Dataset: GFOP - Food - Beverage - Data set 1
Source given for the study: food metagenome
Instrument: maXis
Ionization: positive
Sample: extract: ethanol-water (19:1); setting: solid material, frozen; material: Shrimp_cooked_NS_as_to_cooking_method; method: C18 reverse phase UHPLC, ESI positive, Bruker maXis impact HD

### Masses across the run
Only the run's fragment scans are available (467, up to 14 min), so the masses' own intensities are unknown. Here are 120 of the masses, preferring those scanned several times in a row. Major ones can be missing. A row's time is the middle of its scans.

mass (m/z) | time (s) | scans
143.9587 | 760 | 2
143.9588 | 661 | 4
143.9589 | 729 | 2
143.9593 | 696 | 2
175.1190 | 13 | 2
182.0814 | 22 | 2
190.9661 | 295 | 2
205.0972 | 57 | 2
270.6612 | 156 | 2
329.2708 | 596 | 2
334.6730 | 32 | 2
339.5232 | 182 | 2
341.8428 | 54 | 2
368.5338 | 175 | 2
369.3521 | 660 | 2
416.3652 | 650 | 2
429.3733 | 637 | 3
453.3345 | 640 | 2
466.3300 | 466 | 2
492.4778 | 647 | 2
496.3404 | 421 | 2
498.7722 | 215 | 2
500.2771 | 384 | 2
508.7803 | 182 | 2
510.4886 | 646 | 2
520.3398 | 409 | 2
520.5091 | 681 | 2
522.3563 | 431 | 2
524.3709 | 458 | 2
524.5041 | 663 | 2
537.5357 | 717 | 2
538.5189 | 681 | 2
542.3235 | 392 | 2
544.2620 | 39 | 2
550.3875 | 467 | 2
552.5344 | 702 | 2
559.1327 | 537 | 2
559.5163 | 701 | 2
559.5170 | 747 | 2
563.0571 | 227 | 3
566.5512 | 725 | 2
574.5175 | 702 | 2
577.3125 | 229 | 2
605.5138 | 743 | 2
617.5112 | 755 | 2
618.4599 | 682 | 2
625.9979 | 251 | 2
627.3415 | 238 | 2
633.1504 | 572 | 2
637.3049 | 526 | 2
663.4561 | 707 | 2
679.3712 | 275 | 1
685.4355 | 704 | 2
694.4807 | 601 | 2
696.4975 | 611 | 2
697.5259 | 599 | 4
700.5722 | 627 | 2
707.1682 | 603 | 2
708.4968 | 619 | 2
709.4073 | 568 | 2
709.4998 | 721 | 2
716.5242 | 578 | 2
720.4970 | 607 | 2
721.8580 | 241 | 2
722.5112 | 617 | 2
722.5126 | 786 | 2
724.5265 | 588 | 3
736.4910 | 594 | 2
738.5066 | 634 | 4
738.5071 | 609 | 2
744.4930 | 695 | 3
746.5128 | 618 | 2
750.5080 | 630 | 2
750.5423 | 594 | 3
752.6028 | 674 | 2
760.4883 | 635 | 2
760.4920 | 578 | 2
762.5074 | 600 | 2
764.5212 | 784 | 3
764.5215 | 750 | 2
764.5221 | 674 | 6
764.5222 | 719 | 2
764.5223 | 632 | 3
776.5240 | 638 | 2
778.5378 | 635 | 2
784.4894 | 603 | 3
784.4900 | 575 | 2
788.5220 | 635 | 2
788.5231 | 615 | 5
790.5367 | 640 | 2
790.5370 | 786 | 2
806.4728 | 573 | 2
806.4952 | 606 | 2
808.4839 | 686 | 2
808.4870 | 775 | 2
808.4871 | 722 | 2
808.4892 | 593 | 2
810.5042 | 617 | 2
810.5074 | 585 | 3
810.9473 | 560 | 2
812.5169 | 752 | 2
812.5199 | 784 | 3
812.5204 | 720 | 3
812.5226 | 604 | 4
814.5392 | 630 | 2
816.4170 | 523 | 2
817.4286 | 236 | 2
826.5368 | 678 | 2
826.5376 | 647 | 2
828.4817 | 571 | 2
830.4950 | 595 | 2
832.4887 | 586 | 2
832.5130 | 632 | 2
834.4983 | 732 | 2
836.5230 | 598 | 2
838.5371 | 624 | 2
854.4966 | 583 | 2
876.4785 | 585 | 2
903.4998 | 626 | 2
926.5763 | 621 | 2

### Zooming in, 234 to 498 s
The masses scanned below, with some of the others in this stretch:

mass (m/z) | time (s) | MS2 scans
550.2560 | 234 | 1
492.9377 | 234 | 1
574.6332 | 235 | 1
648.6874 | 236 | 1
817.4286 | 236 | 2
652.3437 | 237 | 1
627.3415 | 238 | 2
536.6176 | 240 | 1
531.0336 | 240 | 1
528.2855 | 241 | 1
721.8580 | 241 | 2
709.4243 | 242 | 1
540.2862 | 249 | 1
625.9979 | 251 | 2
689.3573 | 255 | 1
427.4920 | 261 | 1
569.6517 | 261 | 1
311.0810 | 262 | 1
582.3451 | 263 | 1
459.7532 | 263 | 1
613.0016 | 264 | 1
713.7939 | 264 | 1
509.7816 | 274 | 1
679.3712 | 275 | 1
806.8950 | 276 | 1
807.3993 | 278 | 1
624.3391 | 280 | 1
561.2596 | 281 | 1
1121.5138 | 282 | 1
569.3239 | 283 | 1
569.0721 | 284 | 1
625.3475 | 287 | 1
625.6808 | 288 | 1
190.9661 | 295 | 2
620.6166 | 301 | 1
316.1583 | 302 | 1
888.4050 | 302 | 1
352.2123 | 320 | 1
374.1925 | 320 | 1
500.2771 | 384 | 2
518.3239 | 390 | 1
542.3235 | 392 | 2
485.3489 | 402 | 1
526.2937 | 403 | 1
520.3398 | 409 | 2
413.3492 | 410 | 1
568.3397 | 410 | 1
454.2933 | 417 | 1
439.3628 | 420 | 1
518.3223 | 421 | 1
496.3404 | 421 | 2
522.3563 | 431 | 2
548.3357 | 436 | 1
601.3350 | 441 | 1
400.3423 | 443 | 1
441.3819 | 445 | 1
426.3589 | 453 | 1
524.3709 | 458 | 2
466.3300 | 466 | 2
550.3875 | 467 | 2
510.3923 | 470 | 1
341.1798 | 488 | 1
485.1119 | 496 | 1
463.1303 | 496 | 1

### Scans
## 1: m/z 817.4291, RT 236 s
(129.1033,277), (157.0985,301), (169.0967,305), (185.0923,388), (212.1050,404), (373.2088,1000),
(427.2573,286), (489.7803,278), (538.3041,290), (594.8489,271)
No annotation.

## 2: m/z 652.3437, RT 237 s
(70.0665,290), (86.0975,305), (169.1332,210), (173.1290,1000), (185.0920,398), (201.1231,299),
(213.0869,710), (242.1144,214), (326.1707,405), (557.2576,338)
Small ions: 173.1290 C8H17N2O2+.

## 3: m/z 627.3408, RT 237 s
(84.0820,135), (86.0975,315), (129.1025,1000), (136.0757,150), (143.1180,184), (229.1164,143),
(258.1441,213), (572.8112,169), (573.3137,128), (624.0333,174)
Small ions: 143.1180 C7H15N2O+, 129.1025 C6H13N2O+.

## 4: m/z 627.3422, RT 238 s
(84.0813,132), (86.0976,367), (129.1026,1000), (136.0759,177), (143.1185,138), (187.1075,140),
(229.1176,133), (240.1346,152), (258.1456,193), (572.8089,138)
Small ions: 143.1185 C7H15N2O+, 136.0759 C8H10NO+, 129.1026 C6H13N2O+, 84.0813 C5H10N+.

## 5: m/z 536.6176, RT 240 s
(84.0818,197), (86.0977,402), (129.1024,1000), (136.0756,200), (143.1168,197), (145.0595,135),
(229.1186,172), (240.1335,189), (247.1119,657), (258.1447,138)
Small ions: 129.1024 C6H13N2O+.

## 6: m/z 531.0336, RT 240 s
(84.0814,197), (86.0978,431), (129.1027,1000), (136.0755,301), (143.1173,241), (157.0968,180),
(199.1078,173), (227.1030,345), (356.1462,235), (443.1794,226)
Small ions: 129.1027 C6H13N2O+, 84.0814 C5H10N+.

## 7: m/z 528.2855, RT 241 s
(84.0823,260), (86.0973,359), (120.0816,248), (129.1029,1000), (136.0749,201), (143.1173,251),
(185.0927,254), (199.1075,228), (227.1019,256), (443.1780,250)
Small ions: 129.1029 C6H13N2O+, 120.0816 C8H10N+, 86.0973 C5H12N+.

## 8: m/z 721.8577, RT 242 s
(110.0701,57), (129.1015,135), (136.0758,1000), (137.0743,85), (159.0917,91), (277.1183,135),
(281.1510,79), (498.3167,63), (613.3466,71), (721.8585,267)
Small ions: 159.0917 C10H11N2+, 136.0758 C8H10NO+.

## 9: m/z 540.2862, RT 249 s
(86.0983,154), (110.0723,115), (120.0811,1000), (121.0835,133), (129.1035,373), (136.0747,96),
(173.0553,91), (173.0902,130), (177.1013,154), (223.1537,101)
Small ions: 173.0553 C6H9N2O4+, 120.0811 C8H10N+.

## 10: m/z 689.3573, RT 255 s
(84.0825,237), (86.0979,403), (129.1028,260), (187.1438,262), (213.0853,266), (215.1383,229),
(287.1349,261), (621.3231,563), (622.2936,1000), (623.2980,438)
Small ions: 129.1028 C6H13N2O+.

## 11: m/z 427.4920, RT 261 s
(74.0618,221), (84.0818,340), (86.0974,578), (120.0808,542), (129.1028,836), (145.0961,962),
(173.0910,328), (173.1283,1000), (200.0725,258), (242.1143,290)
Small ions: 129.1028 C6H13N2O+, 120.0808 C8H10N+.

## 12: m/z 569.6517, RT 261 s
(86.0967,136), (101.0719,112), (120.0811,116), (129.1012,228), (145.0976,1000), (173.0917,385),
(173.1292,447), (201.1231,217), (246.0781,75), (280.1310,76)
Small ions: 173.1292 C8H17N2O2+, 173.0917 C7H13N2O3+, 145.0976 C6H13N2O2+, 120.0811 C8H10N+, 101.0719 C4H9N2O+, 86.0967 C5H12N+.

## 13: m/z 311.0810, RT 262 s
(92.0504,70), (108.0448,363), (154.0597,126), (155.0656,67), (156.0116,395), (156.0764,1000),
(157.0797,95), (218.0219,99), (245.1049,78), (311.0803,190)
Likely Sulfadimethoxine, COc1cc(NS(=O)(=O)c2ccc(N)cc2)nc(OC)n1 (C12H14N4O4S, [M+H]+). Likely class: Benzene and substituted derivatives.
Possible structures for C12H14N4O4S [M+H]+ (probability):
Sulfadimethoxine, COc1cc(NS(=O)(=O)c2ccc(N)cc2)nc(OC)n1 0.79
sulphamoprine, COc1cc(OC)nc(NS(=O)(=O)c2ccc(N)cc2)n1 0.09
Sulfadoxine, COc1ncnc(NS(=O)(=O)c2ccc(N)cc2)c1OC 0.05
none of these 0.07
Peak formulas, by exact mass:
311.0803: C12H15N4O4S+ precursor
245.1049: C12H13N4O2+ (loss of H2O2S)
156.0764: C6H10N3O2+ (piece *Nc1cc(OC)nc(OC)n1)
156.0116: C6H6NO2S+ (piece *S(=O)(=O)c1ccc(N)cc1)
108.0448: C6H6NO+
92.0504: C6H6N+ (piece *c1ccc(N)cc1)

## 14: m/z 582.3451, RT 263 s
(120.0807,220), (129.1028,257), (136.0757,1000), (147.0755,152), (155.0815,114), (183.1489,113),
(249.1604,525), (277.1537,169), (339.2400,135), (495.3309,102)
Small ions: 129.1028 C6H13N2O+, 120.0807 C8H10N+.

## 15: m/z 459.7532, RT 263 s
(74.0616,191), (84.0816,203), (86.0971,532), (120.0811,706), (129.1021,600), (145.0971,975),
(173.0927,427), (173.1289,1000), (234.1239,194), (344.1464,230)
Small ions: 173.1289 C8H17N2O2+, 173.0927 C7H13N2O3+, 145.0971 C6H13N2O2+, 120.0811 C8H10N+, 86.0971 C5H12N+, 84.0816 C5H10N+.

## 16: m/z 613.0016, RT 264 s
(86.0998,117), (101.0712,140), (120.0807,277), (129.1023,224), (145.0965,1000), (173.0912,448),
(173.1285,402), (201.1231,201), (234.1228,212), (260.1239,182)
Small ions: 129.1023 C6H13N2O+, 120.0807 C8H10N+, 101.0712 C4H9N2O+.

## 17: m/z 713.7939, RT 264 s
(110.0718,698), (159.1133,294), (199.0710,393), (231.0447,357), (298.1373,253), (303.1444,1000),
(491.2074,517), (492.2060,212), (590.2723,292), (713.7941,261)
Small ions: 159.1133 C7H15N2O2+.

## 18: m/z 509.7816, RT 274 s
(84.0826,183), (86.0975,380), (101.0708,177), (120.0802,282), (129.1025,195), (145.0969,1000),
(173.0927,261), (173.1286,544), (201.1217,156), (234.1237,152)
Small ions: 173.0927 C7H13N2O3+, 145.0969 C6H13N2O2+, 129.1025 C6H13N2O+, 101.0708 C4H9N2O+.

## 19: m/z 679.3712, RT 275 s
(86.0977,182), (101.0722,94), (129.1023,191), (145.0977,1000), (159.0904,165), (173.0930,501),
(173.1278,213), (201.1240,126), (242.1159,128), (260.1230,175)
Small ions: 145.0977 C6H13N2O2+, 129.1023 C6H13N2O+.

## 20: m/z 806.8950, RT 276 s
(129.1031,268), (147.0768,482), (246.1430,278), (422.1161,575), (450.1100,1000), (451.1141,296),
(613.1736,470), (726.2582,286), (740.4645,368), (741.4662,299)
Small ions: 147.0768 C5H11N2O3+, 129.1031 C6H13N2O+.

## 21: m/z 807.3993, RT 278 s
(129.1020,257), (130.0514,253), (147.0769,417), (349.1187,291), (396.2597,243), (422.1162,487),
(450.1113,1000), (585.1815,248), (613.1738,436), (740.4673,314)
Small ions: 147.0769 C5H11N2O3+.

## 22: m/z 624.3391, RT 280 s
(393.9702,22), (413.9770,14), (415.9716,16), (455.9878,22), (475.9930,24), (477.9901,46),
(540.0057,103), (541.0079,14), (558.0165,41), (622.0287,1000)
Ion formula probably C32H50NO11+. The call may need more than this one scan. Some main peaks are unassigned, so the spectrum may be mixed.

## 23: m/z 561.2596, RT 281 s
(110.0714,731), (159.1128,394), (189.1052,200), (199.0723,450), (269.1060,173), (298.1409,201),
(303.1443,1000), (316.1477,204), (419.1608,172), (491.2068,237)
Small ions: 110.0714 C5H8N3+.

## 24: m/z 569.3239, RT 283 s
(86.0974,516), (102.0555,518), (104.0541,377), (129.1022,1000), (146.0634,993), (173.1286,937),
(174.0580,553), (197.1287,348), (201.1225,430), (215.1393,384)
Small ions: 102.0555 C4H8NO2+.

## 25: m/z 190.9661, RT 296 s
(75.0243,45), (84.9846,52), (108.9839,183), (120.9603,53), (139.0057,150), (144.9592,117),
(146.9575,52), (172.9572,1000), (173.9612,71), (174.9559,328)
Ion C7H5Cl2O2+, likely [M+H]+ of C7H4Cl2O2; structure open.

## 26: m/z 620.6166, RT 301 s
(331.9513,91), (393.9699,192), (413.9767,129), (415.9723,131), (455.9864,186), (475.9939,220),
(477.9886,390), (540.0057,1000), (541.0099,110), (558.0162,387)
Likely inorganic or metal-containing ion.

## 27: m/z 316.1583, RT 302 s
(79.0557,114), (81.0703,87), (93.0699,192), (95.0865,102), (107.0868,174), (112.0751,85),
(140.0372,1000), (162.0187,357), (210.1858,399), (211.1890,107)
Ion formula probably C15H26NO4S+.
Peak formulas, by exact mass:
210.1858: C13H24NO+
140.0372: C3H10NO3S+
112.0751: C6H10NO+
95.0865: C7H11+
93.0699: C7H9+
81.0703: C6H9+

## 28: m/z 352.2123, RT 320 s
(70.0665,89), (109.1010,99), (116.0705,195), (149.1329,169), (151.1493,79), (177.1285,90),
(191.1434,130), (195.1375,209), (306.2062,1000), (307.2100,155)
Ion C19H30NO5+, likely [M+H]+ of C19H29NO5; structure open. Likely class: Carboxylic acids and derivatives.
Peak formulas, by exact mass:
306.2062: C18H28NO3+ (loss of CH2O2)
195.1375: C12H19O2+
191.1434: C13H19O+
177.1285: C12H17O+
151.1493: C11H19+
149.1329: C11H17+
116.0705: C5H10NO2+
109.1010: C8H13+

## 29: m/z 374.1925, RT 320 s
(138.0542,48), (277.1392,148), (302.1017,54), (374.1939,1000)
Composition C19H29NNaO5+; not identified further. Another ion of the same compound would help confirm this.

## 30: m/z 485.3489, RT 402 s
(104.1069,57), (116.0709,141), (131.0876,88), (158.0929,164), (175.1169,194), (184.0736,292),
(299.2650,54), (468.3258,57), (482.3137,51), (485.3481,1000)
Small ions: 158.0929 C6H12N3O2+, 116.0709 C5H10NO2+, 104.1069 C5H14NO+.

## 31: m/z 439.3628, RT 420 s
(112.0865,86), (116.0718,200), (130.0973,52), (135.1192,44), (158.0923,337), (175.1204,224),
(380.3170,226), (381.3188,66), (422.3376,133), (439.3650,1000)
A weak lead: FA 18:1 amide of arginine, C24H46N4O3, [M+H]+.
Peak formulas, by exact mass:
439.3650: C24H47N4O3+ precursor
422.3376: C24H44N3O3+ (loss of NH3)
380.3170: C23H42NO3+ (loss of CH5N3)
158.0923: C6H12N3O2+
130.0973: C5H12N3O+
116.0718: C5H10NO2+
112.0865: C5H10N3+

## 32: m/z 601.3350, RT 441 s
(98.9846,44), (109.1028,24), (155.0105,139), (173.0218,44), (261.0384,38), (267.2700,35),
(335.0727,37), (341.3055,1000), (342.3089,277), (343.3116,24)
Likely the lipid LPI 18:0 (C27H53O12P, [M+H]+).
Peak formulas, by exact mass:
341.3055: C21H41O3+
173.0218: C3H10O6P+
155.0105: C3H8O5P+
98.9846: H4O4P+

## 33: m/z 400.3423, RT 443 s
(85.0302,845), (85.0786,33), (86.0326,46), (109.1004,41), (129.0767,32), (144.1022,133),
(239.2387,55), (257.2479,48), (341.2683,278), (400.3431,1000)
Composition C23H46NO4+; not identified further. This scan alone may not settle the call.

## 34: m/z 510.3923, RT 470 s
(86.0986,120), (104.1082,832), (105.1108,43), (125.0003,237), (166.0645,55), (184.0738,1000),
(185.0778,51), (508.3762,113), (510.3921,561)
Ion C26H57NO6P+, likely [M+H]+ of C26H56NO6P; structure open. Likely class: Glycerophospholipids. This scan alone may not settle the call.
Peak formulas, by exact mass:
510.3921: C26H57NO6P+ precursor
184.0738: C5H15NO4P+
125.0003: C2H6O4P+

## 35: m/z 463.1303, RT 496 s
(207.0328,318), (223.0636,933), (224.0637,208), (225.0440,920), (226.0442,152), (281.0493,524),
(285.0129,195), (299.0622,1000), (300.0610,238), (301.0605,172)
Unassigned.

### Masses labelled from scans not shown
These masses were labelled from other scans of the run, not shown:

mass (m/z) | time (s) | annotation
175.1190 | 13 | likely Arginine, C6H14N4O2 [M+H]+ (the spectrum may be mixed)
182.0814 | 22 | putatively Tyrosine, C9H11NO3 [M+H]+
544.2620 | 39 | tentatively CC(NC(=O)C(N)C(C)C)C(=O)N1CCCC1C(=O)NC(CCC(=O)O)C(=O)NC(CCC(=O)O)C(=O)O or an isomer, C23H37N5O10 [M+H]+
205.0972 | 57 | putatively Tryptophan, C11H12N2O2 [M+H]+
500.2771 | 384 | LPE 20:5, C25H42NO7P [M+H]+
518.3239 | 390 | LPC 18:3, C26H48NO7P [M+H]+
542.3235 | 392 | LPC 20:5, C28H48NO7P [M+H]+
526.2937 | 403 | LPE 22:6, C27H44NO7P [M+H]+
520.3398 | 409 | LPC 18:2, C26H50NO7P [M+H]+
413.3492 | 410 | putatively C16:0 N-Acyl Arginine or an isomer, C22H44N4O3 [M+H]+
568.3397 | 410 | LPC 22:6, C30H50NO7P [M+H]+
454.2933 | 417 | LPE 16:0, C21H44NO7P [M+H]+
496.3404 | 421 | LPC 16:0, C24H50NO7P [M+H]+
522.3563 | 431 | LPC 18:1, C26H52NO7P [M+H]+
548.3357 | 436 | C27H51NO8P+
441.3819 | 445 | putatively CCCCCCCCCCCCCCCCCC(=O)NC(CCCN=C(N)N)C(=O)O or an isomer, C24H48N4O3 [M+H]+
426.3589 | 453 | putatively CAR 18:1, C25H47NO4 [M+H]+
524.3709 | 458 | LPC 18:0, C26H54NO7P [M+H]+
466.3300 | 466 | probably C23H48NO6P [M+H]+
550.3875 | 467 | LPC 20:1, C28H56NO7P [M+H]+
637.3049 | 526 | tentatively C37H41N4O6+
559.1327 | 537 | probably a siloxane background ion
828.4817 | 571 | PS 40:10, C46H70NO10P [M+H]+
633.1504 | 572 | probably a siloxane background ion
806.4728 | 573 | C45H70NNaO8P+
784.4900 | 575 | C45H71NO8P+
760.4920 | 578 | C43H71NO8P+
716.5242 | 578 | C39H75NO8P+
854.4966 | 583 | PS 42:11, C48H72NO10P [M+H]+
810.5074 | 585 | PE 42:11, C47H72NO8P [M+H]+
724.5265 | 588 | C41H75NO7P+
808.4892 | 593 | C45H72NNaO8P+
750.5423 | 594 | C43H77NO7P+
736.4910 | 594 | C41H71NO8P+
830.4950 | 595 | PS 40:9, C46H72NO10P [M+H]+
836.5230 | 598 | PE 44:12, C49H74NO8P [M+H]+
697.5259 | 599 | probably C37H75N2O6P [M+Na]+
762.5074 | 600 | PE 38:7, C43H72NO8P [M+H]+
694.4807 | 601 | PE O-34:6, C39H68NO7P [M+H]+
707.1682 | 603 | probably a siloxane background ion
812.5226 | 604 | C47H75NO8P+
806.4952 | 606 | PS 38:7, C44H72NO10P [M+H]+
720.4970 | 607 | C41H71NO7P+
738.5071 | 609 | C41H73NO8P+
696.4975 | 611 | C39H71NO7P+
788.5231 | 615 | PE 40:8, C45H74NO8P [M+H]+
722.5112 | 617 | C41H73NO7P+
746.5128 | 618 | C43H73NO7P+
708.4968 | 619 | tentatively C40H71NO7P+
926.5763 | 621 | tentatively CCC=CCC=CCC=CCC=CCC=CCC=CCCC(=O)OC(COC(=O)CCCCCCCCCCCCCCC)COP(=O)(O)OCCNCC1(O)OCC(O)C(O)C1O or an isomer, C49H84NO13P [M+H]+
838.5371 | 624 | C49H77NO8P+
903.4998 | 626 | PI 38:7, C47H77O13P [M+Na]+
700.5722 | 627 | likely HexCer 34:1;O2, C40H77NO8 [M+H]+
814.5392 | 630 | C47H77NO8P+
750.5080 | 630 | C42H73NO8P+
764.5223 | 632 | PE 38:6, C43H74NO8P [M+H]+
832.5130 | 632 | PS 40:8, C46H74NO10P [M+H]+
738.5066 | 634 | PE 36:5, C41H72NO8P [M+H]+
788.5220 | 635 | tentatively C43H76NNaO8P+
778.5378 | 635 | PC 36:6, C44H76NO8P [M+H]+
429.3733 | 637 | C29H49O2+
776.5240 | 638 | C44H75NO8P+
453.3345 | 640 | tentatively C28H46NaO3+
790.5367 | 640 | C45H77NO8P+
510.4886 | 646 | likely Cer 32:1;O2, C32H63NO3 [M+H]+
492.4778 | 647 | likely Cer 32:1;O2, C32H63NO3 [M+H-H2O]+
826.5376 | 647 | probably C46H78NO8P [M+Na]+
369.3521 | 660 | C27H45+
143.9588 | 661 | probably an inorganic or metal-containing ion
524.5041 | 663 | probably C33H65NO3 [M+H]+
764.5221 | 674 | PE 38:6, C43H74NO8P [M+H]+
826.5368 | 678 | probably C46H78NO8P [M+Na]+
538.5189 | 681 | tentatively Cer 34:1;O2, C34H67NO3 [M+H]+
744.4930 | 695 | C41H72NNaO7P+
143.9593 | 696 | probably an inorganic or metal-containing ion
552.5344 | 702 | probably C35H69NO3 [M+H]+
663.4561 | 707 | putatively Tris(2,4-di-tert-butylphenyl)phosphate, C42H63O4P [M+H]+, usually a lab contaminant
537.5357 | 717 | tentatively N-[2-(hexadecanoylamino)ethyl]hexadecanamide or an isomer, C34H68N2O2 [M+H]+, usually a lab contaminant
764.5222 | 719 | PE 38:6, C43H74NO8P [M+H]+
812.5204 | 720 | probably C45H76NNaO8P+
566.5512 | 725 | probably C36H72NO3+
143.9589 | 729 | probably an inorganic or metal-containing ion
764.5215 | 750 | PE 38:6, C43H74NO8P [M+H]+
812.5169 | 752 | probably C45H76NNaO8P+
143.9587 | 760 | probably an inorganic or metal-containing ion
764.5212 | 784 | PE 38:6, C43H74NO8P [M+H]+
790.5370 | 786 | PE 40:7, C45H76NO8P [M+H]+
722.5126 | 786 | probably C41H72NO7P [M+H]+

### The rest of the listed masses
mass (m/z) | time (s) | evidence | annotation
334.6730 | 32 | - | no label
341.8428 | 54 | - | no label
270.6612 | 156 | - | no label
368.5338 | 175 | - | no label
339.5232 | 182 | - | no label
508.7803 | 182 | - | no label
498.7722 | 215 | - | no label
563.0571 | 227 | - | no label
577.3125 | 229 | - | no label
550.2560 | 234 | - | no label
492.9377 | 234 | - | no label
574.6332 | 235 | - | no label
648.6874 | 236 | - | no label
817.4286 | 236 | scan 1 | no label
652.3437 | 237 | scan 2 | no label
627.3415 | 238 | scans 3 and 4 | no label
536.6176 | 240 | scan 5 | no label
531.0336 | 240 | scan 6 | no label
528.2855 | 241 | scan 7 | no label
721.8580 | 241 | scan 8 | no label
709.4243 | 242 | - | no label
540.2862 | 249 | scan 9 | no label
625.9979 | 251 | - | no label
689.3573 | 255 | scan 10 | no label
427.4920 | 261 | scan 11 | no label
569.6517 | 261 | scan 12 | no label
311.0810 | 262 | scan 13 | likely Sulfadimethoxine, C12H14N4O4S [M+H]+, often an added standard
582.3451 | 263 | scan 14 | no label
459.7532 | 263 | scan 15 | no label
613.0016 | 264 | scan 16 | no label
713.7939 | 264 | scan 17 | no label
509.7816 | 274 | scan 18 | no label
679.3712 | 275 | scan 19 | no label
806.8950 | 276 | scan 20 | no label
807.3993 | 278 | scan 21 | no label
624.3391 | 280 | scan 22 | tentatively C32H50NO11+ (the spectrum may be mixed)
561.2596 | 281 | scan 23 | no label
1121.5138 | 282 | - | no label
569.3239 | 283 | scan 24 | no label
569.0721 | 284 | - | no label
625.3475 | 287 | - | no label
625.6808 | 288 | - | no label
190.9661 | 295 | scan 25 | probably C7H4Cl2O2 [M+H]+
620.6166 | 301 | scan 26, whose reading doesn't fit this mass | no label
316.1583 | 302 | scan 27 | tentatively C15H26NO4S+
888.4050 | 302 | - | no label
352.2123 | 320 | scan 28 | probably C19H29NO5 [M+H]+
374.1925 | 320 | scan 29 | probably C19H29NNaO5+
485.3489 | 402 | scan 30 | no label
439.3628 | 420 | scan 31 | tentatively FA 18:1 amide of arginine, C24H46N4O3 [M+H]+
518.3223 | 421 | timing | probably [M+Na]+ of the molecule that gives 496.3404 (LPC 16:0)
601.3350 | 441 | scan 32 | likely LPI 18:0, C27H53O12P [M+H]+
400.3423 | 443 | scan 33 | probably C23H46NO4+
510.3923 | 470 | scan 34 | probably C26H56NO6P [M+H]+
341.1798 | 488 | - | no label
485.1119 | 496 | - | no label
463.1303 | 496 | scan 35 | no label
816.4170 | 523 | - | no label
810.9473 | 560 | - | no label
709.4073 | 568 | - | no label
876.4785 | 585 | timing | probably [M+Na]+ of the molecule that gives 854.4966 (PS 42:11)
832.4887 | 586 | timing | probably [M+Na]+ of the molecule that gives 810.5074 (PE 42:11)
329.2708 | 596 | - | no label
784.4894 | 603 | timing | probably [M+Na]+ of the molecule that gives 762.5074 (PE 38:7)
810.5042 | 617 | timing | probably [M+Na]+ of the molecule that gives 788.5231 (PE 40:8)
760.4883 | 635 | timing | probably [M+Na]+ of the molecule that gives 738.5066 (PE 36:5)
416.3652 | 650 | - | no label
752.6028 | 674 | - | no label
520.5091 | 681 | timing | probably [M+H-H2O]+ of the molecule that gives 538.5189 (tentatively Cer 34:1;O2)
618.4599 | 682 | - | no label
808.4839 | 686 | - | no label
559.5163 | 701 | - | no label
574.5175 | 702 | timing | probably [M+Na]+ of the molecule that gives 552.5344 (C35H69NO3)
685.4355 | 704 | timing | probably [M+Na]+ of the molecule that gives 663.4561 (putatively Tris(2,4-di-tert-butylphenyl)phosphate), usually a lab contaminant
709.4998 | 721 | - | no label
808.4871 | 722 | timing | probably [M+2Na-H]+ of the molecule that gives 764.5222 (PE 38:6)
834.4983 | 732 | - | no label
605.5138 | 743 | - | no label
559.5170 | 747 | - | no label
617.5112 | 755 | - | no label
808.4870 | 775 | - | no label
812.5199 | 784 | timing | probably [M+Na]+ of the molecule that gives 790.5370 (PE 40:7)

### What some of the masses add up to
- At 421 s, 2 masses probably come from one molecule, LPC 16:0 (C24H50NO7P): 496.3404 [M+H]+ and 518.3223 [M+Na]+.
- At 583 s, 2 masses probably come from one molecule, PS 42:11 (C48H72NO10P): 854.4966 [M+H]+ and 876.4785 [M+Na]+.
- At 585 s, 2 masses probably come from one molecule, PE 42:11 (C47H72NO8P): 810.5074 [M+H]+ and 832.4887 [M+Na]+.
- At 600 s, 2 masses probably come from one molecule, PE 38:7 (C43H72NO8P): 762.5074 [M+H]+ and 784.4894 [M+Na]+.
- At 615 s, 2 masses probably come from one molecule, PE 40:8 (C45H74NO8P): 788.5231 [M+H]+ and 810.5042 [M+Na]+.
- At 634 s, 2 masses probably come from one molecule, PE 36:5 (C41H72NO8P): 738.5066 [M+H]+ and 760.4883 [M+Na]+.
- At 681 s, 2 masses probably come from one molecule, tentatively Cer 34:1;O2 (C34H67NO3): 538.5189 [M+H]+ and 520.5091 [M+H-H2O]+.
- At 702 s, 2 masses probably come from one molecule, C35H69NO3: 552.5344 [M+H]+ and 574.5175 [M+Na]+.
- At 707 s, 2 masses probably come from one molecule, putatively Tris(2,4-di-tert-butylphenyl)phosphate (C42H63O4P), usually a lab contaminant: 663.4561 [M+H]+ and 685.4355 [M+Na]+.
- At 719 s, 2 masses probably come from one molecule, PE 38:6 (C43H74NO8P): 764.5222 [M+H]+ and 808.4871 [M+2Na-H]+.
- At 786 s, 2 masses probably come from one molecule, PE 40:7 (C45H76NO8P): 790.5370 [M+H]+ and 812.5199 [M+Na]+.